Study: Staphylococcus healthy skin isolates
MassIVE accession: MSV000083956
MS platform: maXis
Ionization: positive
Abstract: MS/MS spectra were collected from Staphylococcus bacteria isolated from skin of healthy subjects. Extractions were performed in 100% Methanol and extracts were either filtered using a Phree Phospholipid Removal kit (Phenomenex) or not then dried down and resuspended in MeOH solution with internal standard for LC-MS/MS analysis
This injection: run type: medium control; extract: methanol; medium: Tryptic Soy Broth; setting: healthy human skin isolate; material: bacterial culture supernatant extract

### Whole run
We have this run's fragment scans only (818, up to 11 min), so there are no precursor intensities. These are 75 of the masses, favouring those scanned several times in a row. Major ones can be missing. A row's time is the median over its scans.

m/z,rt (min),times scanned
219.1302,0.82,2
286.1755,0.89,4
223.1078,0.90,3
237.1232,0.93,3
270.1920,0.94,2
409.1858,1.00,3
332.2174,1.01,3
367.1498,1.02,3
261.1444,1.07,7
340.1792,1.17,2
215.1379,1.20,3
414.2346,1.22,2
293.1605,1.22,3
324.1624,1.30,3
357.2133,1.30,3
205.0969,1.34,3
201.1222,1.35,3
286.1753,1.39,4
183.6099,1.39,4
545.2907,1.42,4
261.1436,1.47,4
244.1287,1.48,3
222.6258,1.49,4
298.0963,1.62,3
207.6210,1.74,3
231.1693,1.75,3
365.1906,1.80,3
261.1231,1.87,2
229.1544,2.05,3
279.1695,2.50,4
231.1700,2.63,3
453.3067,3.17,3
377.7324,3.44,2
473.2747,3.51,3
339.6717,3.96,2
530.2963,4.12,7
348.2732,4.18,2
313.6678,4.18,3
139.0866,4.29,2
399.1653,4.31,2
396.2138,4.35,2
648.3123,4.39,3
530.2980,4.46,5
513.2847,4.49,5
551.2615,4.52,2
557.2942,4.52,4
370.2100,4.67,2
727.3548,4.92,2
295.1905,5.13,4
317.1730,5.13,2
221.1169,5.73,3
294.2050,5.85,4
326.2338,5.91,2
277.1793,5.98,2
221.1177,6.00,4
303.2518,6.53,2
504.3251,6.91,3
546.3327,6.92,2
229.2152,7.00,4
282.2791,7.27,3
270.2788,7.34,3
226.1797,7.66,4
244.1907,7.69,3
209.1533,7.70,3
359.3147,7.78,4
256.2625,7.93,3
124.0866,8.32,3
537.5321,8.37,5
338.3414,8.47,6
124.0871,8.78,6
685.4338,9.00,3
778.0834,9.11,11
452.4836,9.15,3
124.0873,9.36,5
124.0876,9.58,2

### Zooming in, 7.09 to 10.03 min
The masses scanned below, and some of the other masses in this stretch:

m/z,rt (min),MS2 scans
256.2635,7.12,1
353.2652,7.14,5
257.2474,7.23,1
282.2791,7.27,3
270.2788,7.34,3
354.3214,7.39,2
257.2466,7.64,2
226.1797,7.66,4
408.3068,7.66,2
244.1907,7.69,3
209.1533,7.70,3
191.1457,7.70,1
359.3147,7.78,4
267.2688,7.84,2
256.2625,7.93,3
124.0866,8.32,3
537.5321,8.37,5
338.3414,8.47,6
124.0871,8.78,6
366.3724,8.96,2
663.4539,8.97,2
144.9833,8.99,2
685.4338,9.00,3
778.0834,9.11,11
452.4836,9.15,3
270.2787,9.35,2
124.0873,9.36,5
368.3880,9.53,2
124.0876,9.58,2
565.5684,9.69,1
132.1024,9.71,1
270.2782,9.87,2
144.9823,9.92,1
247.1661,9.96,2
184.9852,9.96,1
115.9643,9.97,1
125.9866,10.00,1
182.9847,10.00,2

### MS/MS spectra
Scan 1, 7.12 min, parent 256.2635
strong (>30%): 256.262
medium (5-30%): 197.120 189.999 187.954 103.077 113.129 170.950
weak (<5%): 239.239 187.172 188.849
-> Tentative composition C16H34NO+.

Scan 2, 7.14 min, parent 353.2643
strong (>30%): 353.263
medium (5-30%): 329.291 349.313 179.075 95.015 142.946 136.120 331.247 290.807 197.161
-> Tentative composition C19H38NaO4+. This ion alone may not settle the call.

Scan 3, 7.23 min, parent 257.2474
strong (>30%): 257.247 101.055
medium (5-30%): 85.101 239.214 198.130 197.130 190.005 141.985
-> Tentative composition C16H33O2+.

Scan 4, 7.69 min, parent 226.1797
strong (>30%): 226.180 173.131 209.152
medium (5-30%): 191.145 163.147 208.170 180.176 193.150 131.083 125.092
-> Ion formula C13H24NO2+; adduct and structure open. Estimated probability 1.00.
Fragment ions: 163.147: C12H19+; 173.131: C13H17+; 180.176: C12H22N+; 191.145: C13H19O+; 208.170: C13H22NO+; 209.152: C13H21O2+; 226.180: C13H24NO2+ (precursor)

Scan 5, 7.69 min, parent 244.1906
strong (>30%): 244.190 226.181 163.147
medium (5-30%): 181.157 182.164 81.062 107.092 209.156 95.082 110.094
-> Ion formula C13H26NO3+; adduct and structure open. Estimated probability 0.94.
Fragment ions: 163.147: C12H19+; 181.157: C12H21O+; 226.181: C13H24NO2+; 244.190: C13H26NO3+ (precursor)

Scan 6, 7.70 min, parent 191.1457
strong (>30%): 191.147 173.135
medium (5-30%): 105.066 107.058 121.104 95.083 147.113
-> Tentative composition C10H23OS+.

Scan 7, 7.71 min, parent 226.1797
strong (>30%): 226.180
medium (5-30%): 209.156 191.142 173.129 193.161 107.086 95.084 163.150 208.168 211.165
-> Ion formula C13H24NO2+; adduct and structure open. Estimated probability 0.97.
Fragment ions: 95.084: C7H11+; 107.086: C8H11+; 163.150: C12H19+; 191.142: C13H19O+; 208.168: C13H22NO+; 209.156: C13H21O2+; 226.180: C13H24NO2+ (precursor)

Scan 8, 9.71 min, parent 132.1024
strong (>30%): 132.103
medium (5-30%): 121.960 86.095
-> Ion formula C6H14NO2+; adduct and structure open. A better scan would help confirm this.

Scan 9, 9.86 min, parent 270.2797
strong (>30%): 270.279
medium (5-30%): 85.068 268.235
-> Tentative composition C17H36NO+. A better scan would help confirm this.

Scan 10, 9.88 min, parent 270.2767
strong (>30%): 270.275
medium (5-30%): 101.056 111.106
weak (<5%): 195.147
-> Tentative composition C17H36NO+. A better scan would help confirm this.

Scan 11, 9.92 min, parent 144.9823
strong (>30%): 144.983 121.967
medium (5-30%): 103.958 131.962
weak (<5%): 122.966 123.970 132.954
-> Tentative composition C5H2N2NaS+. A better scan would help confirm this. Some main peaks are unassigned, so the spectrum may be mixed.

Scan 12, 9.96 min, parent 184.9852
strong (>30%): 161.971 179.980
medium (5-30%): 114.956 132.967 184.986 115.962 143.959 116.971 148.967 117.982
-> Likely inorganic or metal-containing ion. Estimated probability 0.80.

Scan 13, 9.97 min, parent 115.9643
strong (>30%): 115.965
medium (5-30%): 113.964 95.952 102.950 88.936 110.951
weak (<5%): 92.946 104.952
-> Likely inorganic or metal-containing ion. Estimated probability 0.80.

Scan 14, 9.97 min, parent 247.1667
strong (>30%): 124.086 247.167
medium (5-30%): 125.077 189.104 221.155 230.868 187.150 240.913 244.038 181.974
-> Ion formula C12H19N6+; adduct and structure open. A better scan would help confirm this. Estimated probability 0.97.
Fragment ions: 124.086: C6H10N3+; 247.167: C12H19N6+ (precursor)

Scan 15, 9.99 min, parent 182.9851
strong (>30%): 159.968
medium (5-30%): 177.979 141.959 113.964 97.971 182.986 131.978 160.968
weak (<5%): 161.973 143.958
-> Likely inorganic or metal-containing ion. Estimated probability 0.80.

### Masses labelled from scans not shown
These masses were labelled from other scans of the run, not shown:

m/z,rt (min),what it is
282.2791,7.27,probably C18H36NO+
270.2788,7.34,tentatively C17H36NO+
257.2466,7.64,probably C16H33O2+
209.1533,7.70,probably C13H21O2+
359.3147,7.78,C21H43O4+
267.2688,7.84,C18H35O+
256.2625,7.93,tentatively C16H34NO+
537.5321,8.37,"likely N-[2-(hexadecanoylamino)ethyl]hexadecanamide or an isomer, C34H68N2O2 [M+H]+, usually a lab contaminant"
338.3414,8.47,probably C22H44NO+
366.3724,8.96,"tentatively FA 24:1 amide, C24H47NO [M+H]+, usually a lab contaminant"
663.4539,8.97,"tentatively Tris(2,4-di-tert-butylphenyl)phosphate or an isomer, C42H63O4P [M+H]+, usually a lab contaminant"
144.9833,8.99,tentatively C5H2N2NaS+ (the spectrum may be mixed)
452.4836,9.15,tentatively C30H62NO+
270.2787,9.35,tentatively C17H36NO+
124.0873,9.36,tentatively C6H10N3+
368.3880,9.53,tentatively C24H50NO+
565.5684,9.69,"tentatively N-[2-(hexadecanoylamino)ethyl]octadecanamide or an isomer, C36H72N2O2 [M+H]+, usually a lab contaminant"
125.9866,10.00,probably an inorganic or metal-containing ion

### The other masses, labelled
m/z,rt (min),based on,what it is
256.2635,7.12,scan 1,tentatively C16H34NO+
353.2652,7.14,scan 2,tentatively C19H38NaO4+
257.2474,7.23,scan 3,tentatively C16H33O2+
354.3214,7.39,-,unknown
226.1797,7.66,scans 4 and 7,C13H24NO2+
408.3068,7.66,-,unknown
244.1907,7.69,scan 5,C13H26NO3+
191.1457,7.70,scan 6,tentatively C10H23OS+
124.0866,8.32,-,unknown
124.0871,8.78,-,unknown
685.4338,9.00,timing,"probably [M+Na]+ of the molecule that gives 663.4539 (tentatively Tris(2,4-di-tert-butylphenyl)phosphate or an isomer), usually a lab contaminant"
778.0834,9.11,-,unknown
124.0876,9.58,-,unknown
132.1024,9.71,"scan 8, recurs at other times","probably C6H14NO2+ (perhaps background, or a peak's tail)"
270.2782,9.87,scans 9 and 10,tentatively C17H36NO+
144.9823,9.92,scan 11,tentatively C5H2N2NaS+ (the spectrum may be mixed)
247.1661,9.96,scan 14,probably C12H19N6+
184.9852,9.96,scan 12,probably an inorganic or metal-containing ion
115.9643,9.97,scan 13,probably an inorganic or metal-containing ion
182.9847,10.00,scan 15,probably an inorganic or metal-containing ion

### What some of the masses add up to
- At 8.97 min, 2 masses probably come from one molecule, tentatively Tris(2,4-di-tert-butylphenyl)phosphate or an isomer (C42H63O4P), usually a lab contaminant: 663.4539 [M+H]+ and 685.4338 [M+Na]+.